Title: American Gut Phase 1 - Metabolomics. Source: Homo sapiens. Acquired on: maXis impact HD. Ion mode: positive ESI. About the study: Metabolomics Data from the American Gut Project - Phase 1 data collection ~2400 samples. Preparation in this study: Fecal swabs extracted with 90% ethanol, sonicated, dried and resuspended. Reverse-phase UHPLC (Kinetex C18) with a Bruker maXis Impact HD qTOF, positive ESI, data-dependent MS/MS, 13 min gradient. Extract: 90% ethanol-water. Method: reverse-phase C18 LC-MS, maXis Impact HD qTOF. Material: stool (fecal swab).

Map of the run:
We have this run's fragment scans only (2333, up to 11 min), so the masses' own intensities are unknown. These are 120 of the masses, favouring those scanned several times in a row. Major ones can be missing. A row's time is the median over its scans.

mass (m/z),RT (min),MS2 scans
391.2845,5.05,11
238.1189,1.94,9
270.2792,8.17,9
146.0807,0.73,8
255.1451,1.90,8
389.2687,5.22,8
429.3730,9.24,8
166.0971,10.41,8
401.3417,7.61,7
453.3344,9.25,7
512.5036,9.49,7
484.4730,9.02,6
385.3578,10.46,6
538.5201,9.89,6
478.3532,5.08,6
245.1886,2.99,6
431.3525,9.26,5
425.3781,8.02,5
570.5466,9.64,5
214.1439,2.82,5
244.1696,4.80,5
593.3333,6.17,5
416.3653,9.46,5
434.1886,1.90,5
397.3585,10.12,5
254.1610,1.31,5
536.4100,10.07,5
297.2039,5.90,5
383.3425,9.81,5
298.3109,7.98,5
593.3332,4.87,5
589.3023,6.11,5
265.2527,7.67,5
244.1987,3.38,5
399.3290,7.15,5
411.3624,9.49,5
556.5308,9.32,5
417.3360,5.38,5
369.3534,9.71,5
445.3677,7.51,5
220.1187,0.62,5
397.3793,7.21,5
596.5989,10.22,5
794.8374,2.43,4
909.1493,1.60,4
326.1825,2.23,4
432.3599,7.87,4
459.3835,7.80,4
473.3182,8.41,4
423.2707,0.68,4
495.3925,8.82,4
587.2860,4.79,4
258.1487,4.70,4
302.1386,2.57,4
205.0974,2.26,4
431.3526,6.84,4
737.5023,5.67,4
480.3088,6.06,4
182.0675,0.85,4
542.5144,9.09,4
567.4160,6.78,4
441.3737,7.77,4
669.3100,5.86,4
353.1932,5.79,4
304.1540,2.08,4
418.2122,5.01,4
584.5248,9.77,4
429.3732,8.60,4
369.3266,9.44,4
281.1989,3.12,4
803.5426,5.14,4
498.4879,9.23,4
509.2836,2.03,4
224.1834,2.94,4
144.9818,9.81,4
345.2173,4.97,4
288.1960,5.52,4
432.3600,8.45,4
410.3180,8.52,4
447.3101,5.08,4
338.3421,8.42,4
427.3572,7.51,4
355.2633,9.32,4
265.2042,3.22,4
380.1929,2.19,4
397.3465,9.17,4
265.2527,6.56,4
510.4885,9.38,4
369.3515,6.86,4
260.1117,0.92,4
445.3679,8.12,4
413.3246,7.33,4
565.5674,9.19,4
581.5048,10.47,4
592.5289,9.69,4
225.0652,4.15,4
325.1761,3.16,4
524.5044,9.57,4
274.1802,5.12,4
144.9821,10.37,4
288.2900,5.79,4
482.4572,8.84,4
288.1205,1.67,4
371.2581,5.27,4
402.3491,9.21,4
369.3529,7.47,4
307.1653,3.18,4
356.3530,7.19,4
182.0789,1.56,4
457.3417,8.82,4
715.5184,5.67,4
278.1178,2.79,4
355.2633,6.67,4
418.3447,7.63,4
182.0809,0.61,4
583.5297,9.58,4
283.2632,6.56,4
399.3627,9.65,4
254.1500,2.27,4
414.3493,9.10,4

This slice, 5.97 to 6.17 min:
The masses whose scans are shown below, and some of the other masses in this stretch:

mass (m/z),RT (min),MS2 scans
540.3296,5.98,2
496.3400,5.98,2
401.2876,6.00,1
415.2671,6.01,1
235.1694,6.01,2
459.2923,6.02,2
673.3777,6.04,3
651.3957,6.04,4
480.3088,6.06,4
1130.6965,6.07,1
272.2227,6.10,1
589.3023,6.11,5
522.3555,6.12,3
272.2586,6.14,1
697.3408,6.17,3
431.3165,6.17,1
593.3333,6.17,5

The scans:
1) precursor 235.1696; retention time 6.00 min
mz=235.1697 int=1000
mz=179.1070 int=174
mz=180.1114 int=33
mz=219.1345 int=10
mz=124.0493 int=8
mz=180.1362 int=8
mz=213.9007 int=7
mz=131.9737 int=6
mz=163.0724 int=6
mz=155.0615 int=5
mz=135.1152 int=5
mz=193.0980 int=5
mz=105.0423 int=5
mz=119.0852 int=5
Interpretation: Tentatively 3,5-Ditert-butyl-4-hydroxybenzaldehyde, CC(C)(C)c1cc(C=O)cc(C(C)(C)C)c1O (C15H22O2, [M+H]+). A better scan would help confirm this.
Possible structures for C15H22O2 [M+H]+ (probability):
3,5-Ditert-butyl-4-hydroxybenzaldehyde, CC(C)(C)c1cc(C=O)cc(C(C)(C)C)c1O 0.68
3,5-Di-tert-butylsalicylaldehyde, CC(C)(C)c1cc(C=O)c(O)c(C(C)(C)C)c1 0.17
something else 0.15
Fragment ions:
m/z 179.1070 C11H15O2+ loss of C4H8
m/z 235.1697 C15H23O2+ (precursor)

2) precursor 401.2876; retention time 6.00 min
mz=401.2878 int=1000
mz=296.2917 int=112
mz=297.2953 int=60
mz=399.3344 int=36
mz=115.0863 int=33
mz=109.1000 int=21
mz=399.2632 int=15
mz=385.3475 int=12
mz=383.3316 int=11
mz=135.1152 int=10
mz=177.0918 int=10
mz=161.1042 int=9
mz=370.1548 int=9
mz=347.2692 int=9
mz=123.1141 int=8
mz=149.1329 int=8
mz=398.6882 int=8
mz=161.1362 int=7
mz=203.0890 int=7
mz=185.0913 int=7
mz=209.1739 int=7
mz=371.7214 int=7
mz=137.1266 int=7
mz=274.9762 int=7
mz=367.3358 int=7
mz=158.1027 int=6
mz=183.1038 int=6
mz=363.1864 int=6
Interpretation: The ion is C20H42NaO6+. This ion alone may not settle the call.

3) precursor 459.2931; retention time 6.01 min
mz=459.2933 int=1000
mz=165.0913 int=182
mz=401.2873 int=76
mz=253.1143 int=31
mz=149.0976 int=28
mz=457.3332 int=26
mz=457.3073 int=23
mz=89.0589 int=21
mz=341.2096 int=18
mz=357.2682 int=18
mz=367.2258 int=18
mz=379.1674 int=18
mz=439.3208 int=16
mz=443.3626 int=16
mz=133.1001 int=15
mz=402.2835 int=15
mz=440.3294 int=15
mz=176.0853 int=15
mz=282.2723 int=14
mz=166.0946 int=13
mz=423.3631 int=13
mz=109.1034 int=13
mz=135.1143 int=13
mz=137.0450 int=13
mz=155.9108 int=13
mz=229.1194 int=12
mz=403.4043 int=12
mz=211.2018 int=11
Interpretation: Best ion formula, uncertain: C22H44NaO8+.
Fragment ions:
m/z 89.0589 C4H9O2+
m/z 137.0450 C4H9O5+
m/z 165.0913 C10H13O2+
m/z 401.2873 C20H42NaO6+ loss of C2H2O2
m/z 459.2933 C22H44NaO8+ (precursor)

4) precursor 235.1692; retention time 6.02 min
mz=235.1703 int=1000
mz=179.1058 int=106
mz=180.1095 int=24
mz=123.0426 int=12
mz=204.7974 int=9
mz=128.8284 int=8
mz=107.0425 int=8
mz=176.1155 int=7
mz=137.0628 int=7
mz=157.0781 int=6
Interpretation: C15H23O2+; most likely C15H22O2 as [M+H]+. No structure assigned. A better scan would help confirm this.
Fragment ions:
m/z 179.1058 C11H15O2+ loss of C4H8
m/z 235.1703 C15H23O2+ (precursor)

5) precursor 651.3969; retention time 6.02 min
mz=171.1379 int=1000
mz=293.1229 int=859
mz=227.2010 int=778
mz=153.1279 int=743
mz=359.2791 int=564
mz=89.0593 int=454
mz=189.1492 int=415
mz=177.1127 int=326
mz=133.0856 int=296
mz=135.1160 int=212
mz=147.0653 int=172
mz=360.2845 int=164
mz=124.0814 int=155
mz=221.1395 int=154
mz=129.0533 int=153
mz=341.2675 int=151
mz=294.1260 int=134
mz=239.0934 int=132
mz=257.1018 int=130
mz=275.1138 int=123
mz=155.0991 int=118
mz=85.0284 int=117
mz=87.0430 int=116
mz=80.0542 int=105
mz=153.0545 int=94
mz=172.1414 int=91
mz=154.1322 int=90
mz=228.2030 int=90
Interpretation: C32H59O13+; most likely C32H58O13 as [M+H]+. No structure assigned.
Possible structures for C32H58O13 [M+H]+ (probability):
Rha-Rha-C10-C10, CCCCCCCC(CC(=O)O)OC(=O)CC(CCCCCCC)OC1OC(C)C(O)C(O)C1OC1OC(C)C(O)C(O)C1O 0.18
CCCCCCCC(CC(=O)O)OC(=O)CC(CCCCCCC)OC1OC(C)C(O)C(OC2OC(C)C(O)C(O)C2O)C1O 0.07
something else 0.75
Fragment ions:
m/z 85.0284 C4H5O2+
m/z 87.0430 C4H7O2+
m/z 89.0593 C4H9O2+
m/z 135.1160 C10H15+
m/z 147.0653 C6H11O4+
m/z 153.0545 C8H9O3+
m/z 153.1279 C10H17O+
m/z 171.1379 C10H19O2+
m/z 189.1492 C10H21O3+
m/z 227.2010 C14H27O2+
m/z 257.1018 C12H17O6+
m/z 293.1229 C12H21O8+
m/z 341.2675 C20H37O4+
m/z 359.2791 C20H39O5+

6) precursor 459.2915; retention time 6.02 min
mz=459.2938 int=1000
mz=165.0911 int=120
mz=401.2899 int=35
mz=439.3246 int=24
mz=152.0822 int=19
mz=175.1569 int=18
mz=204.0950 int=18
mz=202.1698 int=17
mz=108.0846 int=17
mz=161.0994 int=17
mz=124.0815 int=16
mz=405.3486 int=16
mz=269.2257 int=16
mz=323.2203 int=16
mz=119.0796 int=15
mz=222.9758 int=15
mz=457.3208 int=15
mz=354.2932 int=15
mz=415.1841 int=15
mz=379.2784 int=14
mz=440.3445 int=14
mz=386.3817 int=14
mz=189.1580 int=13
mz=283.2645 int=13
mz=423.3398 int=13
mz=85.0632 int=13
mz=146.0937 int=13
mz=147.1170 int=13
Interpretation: By mass alone: 165.0911 C10H13O2+, 147.1170 C11H15+. Formula: undetermined. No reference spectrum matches.

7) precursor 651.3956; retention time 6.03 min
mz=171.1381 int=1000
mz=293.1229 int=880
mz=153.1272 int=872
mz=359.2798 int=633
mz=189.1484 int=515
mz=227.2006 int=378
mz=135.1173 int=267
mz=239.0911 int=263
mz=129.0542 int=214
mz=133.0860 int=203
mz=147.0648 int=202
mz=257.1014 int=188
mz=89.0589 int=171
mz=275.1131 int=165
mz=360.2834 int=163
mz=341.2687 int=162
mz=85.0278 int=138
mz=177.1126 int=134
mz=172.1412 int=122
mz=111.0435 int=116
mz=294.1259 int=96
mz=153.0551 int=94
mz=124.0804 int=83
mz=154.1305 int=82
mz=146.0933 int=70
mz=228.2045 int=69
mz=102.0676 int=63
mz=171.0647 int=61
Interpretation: C32H59O13+; most likely C32H58O13 as [M+H]+. No structure assigned.
Possible structures for C32H58O13 [M+H]+ (probability):
Rha-Rha-C10-C10, CCCCCCCC(CC(=O)O)OC(=O)CC(CCCCCCC)OC1OC(C)C(O)C(O)C1OC1OC(C)C(O)C(O)C1O 0.49
CCCCCCCC(CC(=O)O)OC(=O)CC(CCCCCCC)OC1OC(C)C(O)C(OC2OC(C)C(O)C(O)C2O)C1O 0.08
something else 0.43
Fragment ions:
m/z 85.0278 C4H5O2+
m/z 89.0589 C4H9O2+
m/z 111.0435 C6H7O2+
m/z 129.0542 C6H9O3+
m/z 135.1173 C10H15+
m/z 147.0648 C6H11O4+
m/z 153.0551 C8H9O3+
m/z 153.1272 C10H17O+
m/z 171.0647 C8H11O4+
m/z 171.1381 C10H19O2+
m/z 189.1484 C10H21O3+
m/z 227.2006 C14H27O2+
m/z 239.0911 C12H15O5+
m/z 257.1014 C12H17O6+
m/z 275.1131 C12H19O7+
m/z 293.1229 C12H21O8+
m/z 341.2687 C20H37O4+
m/z 359.2798 C20H39O5+

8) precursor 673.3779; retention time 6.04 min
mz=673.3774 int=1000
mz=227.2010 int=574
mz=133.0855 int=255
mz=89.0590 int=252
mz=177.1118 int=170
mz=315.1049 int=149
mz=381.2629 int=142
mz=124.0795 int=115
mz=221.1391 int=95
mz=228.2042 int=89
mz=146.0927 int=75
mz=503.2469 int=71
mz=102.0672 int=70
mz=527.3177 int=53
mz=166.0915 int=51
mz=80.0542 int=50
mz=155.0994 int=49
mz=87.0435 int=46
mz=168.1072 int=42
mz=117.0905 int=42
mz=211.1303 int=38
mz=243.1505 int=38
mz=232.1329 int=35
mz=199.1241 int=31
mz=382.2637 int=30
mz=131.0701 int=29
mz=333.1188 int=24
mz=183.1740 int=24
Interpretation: Comes out with scan 5, and together they fit one molecule, C32H58O13, as [M+H]+ there and [M+Na]+ here. So this ion is probably C32H58NaO13+.
Possible structures for C32H58O13 [M+Na]+ (probability):
Rha-Rha-C10-C10, CCCCCCCC(CC(=O)O)OC(=O)CC(CCCCCCC)OC1OC(C)C(O)C(O)C1OC1OC(C)C(O)C(O)C1O 0.15
CCCCCCCC(CC(=O)O)OC(=O)CC(CCCCCCC)OC1(OC2OC(C)C(O)C(O)C2O)COC(C)C(O)C1O 0.03
something else 0.82
Fragment ions:
m/z 87.0435 C4H7O2+
m/z 89.0590 C4H9O2+
m/z 117.0905 C6H13O2+
m/z 131.0701 C6H11O3+
m/z 183.1740 C12H23O+
m/z 211.1303 C10H20NaO3+
m/z 227.2010 C14H27O2+
m/z 315.1049 C12H20NaO8+
m/z 333.1188 C14H21O9+
m/z 381.2629 C22H37O5+
m/z 527.3177 C26H48NaO9+
m/z 673.3774 C32H58NaO13+ (precursor)

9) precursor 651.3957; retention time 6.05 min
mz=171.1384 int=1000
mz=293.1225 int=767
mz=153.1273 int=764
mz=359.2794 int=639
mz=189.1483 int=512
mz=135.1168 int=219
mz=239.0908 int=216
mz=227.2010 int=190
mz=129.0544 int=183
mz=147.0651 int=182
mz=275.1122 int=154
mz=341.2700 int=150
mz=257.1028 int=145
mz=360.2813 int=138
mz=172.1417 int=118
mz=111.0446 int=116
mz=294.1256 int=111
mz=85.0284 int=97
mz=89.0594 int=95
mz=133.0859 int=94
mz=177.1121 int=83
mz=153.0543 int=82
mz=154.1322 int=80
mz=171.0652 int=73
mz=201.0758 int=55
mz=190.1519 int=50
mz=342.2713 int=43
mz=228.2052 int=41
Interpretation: C32H59O13+; most likely C32H58O13 as [M+H]+. No structure assigned.
Possible structures for C32H58O13 [M+H]+ (probability):
Rha-Rha-C10-C10, CCCCCCCC(CC(=O)O)OC(=O)CC(CCCCCCC)OC1OC(C)C(O)C(O)C1OC1OC(C)C(O)C(O)C1O 0.49
CCCCCCCC(CC(=O)O)OC(=O)CC(CCCCCCC)OC1OC(C)C(O)C(OC2OC(C)C(O)C(O)C2O)C1O 0.08
something else 0.43
Fragment ions:
m/z 85.0284 C4H5O2+
m/z 89.0594 C4H9O2+
m/z 111.0446 C6H7O2+
m/z 129.0544 C6H9O3+
m/z 135.1168 C10H15+
m/z 147.0651 C6H11O4+
m/z 153.0543 C8H9O3+
m/z 153.1273 C10H17O+
m/z 171.0652 C8H11O4+
m/z 171.1384 C10H19O2+
m/z 189.1483 C10H21O3+
m/z 201.0758 C9H13O5+
m/z 227.2010 C14H27O2+
m/z 239.0908 C12H15O5+
m/z 275.1122 C12H19O7+
m/z 293.1225 C12H21O8+
m/z 359.2794 C20H39O5+

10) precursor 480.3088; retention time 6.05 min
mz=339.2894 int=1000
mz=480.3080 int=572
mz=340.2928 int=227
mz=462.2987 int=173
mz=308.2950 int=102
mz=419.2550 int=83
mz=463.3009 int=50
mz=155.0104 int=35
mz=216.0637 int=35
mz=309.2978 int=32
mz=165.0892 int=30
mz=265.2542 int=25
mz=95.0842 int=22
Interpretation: Level 3: LPE 18:1 | C23H46NO7P | [M+H]+.
Fragment ions:
m/z 308.2950 C20H38NO+
m/z 339.2894 C21H39O3+
m/z 419.2550 C21H40O6P+ loss of C2H7NO
m/z 462.2987 C23H45NO6P+ loss of H2O
m/z 480.3080 C23H47NO7P+ (precursor)

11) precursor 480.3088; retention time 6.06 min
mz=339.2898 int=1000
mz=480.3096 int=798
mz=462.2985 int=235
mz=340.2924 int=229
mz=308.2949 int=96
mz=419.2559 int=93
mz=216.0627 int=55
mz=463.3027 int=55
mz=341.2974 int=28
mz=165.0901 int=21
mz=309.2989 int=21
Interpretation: Fragments are those of a lysophosphatidylethanolamine. Mass fits LPE 18:1, C23H46NO7P, as [M+H]+.
Fragment ions:
m/z 216.0627 C5H15NO6P+
m/z 308.2949 C20H38NO+
m/z 339.2898 C21H39O3+
m/z 419.2559 C21H40O6P+ loss of C2H7NO
m/z 462.2985 C23H45NO6P+ loss of H2O
m/z 480.3096 C23H47NO7P+ (precursor)

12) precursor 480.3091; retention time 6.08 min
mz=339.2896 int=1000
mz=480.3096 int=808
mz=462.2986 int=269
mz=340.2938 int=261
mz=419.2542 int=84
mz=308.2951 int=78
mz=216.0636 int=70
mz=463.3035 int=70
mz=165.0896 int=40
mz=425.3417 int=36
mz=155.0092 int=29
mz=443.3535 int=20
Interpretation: Level 3: LPE 18:1 | C23H46NO7P | [M+H]+.
Fragment ions:
m/z 216.0636 C5H15NO6P+
m/z 308.2951 C20H38NO+
m/z 339.2896 C21H39O3+
m/z 419.2542 C21H40O6P+ loss of C2H7NO
m/z 462.2986 C23H45NO6P+ loss of H2O
m/z 480.3096 C23H47NO7P+ (precursor)

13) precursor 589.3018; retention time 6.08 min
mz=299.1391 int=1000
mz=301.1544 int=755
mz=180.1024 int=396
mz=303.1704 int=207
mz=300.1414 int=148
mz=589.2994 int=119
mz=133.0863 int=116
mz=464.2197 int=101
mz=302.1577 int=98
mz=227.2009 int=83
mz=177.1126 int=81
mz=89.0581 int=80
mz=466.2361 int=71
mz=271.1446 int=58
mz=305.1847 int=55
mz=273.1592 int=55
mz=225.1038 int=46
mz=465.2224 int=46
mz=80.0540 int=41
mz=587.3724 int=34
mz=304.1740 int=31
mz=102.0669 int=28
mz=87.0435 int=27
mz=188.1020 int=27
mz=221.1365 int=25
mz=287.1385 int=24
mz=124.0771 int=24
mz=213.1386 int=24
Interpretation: Tentatively C=CC1=C(C)C(Cc2[nH]c(Cc3[nH]c(C=C4NC(=O)C(C)=C4CC)c(C)c3CCC(=O)O)c(CCC(=O)O)c2C)NC1=O or a related isomer (C33H40N4O6, [M+H]+).
Fragment ions:
m/z 180.1024 C10H14NO2+
m/z 227.2009 C14H27O2+
m/z 271.1446 C16H19N2O2+
m/z 273.1592 C16H21N2O2+
m/z 299.1391 C17H19N2O3+
m/z 301.1544 C17H21N2O3+
m/z 303.1704 C17H23N2O3+
m/z 305.1847 C17H25N2O3+
m/z 466.2361 C31H32NO3+

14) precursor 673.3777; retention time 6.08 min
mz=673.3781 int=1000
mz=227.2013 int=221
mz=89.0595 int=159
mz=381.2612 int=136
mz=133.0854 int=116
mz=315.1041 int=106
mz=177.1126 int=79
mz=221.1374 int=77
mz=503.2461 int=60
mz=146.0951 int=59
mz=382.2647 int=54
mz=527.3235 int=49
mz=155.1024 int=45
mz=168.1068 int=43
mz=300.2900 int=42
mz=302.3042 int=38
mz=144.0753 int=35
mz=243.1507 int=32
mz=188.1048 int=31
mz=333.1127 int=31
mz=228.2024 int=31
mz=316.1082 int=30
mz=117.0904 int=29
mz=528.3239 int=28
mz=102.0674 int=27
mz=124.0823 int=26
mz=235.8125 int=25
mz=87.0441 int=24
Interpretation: Elutes with scan 5, and the two masses fit one molecule, C32H58O13, as [M+H]+ there and [M+Na]+ here. So this ion is probably C32H58NaO13+.
Possible structures for C32H58O13 [M+Na]+ (probability):
Rha-Rha-C10-C10, CCCCCCCC(CC(=O)O)OC(=O)CC(CCCCCCC)OC1OC(C)C(O)C(O)C1OC1OC(C)C(O)C(O)C1O 0.15
CCCCCCCC(CC(=O)O)OC(=O)CC(CCCCCCC)OC1(OC2OC(C)C(O)C(O)C2O)COC(C)C(O)C1O 0.03
something else 0.82
Fragment ions:
m/z 87.0441 C4H7O2+
m/z 89.0595 C4H9O2+
m/z 117.0904 C6H13O2+
m/z 221.1374 C10H21O5+
m/z 227.2013 C14H27O2+
m/z 315.1041 C12H20NaO8+
m/z 333.1127 C21H17O4+
m/z 381.2612 C20H38NaO5+
m/z 673.3781 C32H58NaO13+ (precursor)

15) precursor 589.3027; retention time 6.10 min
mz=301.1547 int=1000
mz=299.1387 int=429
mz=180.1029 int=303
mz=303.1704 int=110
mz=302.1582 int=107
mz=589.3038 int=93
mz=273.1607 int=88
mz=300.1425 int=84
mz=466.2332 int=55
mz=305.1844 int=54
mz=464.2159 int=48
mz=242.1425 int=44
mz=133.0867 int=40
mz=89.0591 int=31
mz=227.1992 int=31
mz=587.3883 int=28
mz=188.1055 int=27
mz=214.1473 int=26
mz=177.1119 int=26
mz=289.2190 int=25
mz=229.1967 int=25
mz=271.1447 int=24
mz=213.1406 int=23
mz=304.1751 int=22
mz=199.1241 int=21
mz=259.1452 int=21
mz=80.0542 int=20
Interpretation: C33H41N4O6+; most likely C33H40N4O6 as [M+H]+. No structure assigned. Likely class: Tetrapyrroles and derivatives.
Fragment ions:
m/z 299.1387 C17H19N2O3+
m/z 301.1547 C17H21N2O3+
m/z 303.1704 C17H23N2O3+
m/z 464.2159 C26H30N3O5+
m/z 466.2332 C26H32N3O5+
m/z 589.3038 C33H41N4O6+ (precursor)

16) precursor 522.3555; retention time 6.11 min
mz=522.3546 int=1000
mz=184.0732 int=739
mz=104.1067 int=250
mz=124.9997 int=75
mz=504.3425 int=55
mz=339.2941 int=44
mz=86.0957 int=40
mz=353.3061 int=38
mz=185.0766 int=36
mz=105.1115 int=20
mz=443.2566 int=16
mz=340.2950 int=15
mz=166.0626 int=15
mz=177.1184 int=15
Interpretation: lysophosphatidylcholine; LPC 18:1; C26H52NO7P; [M+H]+.
Fragment ions:
m/z 86.0957 C5H12N+
m/z 104.1067 C5H14NO+
m/z 124.9997 C2H6O4P+
m/z 184.0732 C5H15NO4P+
m/z 353.3061 C22H41O3+
m/z 504.3425 C26H51NO6P+ loss of H2O
m/z 522.3546 C26H53NO7P+ (precursor)

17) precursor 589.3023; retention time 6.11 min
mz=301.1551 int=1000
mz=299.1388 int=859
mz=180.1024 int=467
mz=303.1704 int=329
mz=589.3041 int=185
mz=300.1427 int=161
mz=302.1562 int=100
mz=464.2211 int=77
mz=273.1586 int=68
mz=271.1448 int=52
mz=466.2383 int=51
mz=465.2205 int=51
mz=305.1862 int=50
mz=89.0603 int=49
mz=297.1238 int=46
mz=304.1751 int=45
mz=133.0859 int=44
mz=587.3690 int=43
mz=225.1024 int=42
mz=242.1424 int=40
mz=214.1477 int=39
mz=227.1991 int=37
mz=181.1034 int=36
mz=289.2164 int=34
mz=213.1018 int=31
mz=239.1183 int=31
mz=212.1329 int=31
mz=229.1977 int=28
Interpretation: Tentatively C=CC1=C(C)C(Cc2[nH]c(Cc3[nH]c(C=C4NC(=O)C(C)=C4CC)c(C)c3CCC(=O)O)c(CCC(=O)O)c2C)NC1=O or a related isomer (C33H40N4O6, [M+H]+).
Fragment ions:
m/z 180.1024 C10H14NO2+
m/z 225.1024 C14H13N2O+
m/z 271.1448 C16H19N2O2+
m/z 273.1586 C16H21N2O2+
m/z 297.1238 C17H17N2O3+
m/z 299.1388 C17H19N2O3+
m/z 301.1551 C17H21N2O3+
m/z 303.1704 C17H23N2O3+
m/z 305.1862 C17H25N2O3+
m/z 464.2211 C31H30NO3+
m/z 466.2383 C31H32NO3+
m/z 589.3041 C33H41N4O6+ (precursor)

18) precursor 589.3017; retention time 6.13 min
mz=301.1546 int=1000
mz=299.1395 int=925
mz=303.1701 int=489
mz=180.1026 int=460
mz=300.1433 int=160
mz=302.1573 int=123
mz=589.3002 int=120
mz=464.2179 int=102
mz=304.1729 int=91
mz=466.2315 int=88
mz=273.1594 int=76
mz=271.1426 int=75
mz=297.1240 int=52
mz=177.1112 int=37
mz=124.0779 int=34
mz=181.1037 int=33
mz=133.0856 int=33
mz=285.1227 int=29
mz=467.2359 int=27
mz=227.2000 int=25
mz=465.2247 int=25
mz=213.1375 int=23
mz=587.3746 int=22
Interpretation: Tentatively C=CC1=C(C)C(Cc2[nH]c(Cc3[nH]c(C=C4NC(=O)C(C)=C4CC)c(C)c3CCC(=O)O)c(CCC(=O)O)c2C)NC1=O or a related isomer (C33H40N4O6, [M+H]+).
Fragment ions:
m/z 180.1026 C10H14NO2+
m/z 273.1594 C16H21N2O2+
m/z 297.1240 C17H17N2O3+
m/z 299.1395 C17H19N2O3+
m/z 301.1546 C17H21N2O3+
m/z 303.1701 C17H23N2O3+
m/z 464.2179 C26H30N3O5+
m/z 466.2315 C26H32N3O5+
m/z 589.3002 C33H41N4O6+ (precursor)

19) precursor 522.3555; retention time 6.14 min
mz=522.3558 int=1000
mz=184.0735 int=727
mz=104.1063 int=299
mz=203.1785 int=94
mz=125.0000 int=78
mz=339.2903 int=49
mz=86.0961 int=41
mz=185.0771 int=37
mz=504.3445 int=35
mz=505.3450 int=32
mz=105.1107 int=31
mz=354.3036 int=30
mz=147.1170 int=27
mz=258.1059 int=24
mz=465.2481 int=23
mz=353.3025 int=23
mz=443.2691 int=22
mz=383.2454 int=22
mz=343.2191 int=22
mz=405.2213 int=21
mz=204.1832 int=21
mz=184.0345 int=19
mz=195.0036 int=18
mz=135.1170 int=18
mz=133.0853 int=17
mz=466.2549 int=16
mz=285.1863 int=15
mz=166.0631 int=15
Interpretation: [M+H]+ of LPC 18:1, C26H52NO7P (rule-based lipid annotation).
Fragment ions:
m/z 86.0961 C5H12N+
m/z 104.1063 C5H14NO+
m/z 125.0000 C2H6O4P+
m/z 184.0735 C5H15NO4P+
m/z 203.1785 C15H23+
m/z 339.2903 C21H39O3+
m/z 504.3445 C26H51NO6P+ loss of H2O
m/z 522.3558 C26H53NO7P+ (precursor)

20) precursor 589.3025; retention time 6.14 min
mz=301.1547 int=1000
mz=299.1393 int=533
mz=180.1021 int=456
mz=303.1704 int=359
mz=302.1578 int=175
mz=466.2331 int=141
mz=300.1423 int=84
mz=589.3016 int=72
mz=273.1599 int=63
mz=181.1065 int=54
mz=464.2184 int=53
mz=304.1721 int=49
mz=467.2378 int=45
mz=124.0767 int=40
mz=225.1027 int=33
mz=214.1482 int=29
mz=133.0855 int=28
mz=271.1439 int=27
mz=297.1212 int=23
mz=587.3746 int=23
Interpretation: C33H41N4O6+; most likely C33H40N4O6 as [M+H]+. No structure assigned.
Fragment ions:
m/z 180.1021 C10H14NO2+
m/z 273.1599 C16H21N2O2+
m/z 299.1393 C17H19N2O3+
m/z 301.1547 C17H21N2O3+
m/z 303.1704 C17H23N2O3+
m/z 464.2184 C26H30N3O5+
m/z 466.2331 C26H32N3O5+
m/z 589.3016 C33H41N4O6+ (precursor)

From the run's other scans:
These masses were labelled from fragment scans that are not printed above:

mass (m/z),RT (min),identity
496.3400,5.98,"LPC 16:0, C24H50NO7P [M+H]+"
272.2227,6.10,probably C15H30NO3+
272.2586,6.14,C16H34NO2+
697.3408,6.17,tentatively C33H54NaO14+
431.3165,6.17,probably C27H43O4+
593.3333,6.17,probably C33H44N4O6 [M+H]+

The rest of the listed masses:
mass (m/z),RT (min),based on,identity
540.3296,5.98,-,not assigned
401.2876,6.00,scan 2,probably C20H42NaO6+
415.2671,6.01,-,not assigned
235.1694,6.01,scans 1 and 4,"tentatively 3,5-Ditert-butyl-4-hydroxybenzaldehyde, C15H22O2 [M+H]+, usually a lab contaminant"
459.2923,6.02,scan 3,tentatively C22H44NaO8+
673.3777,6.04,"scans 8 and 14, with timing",probably [M+Na]+ of the molecule that gives 651.3957 (C32H58O13)
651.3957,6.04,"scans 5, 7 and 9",probably C32H58O13 [M+H]+
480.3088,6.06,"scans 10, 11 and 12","LPE 18:1, C23H46NO7P [M+H]+"
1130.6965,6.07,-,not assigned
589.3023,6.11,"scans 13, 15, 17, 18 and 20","tentatively C=CC1=C(C)C(Cc2[nH]c(Cc3[nH]c(C=C4NC(=O)C(C)=C4CC)c(C)c3CCC(=O)O)c(CCC(=O)O)c2C)NC1=O or an isomer, C33H40N4O6 [M+H]+"
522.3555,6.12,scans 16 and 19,"LPC 18:1, C26H52NO7P [M+H]+"

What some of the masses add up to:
- At 6.04 min, 2 masses probably come from one molecule, C32H58O13: 651.3957 [M+H]+ and 673.3777 [M+Na]+.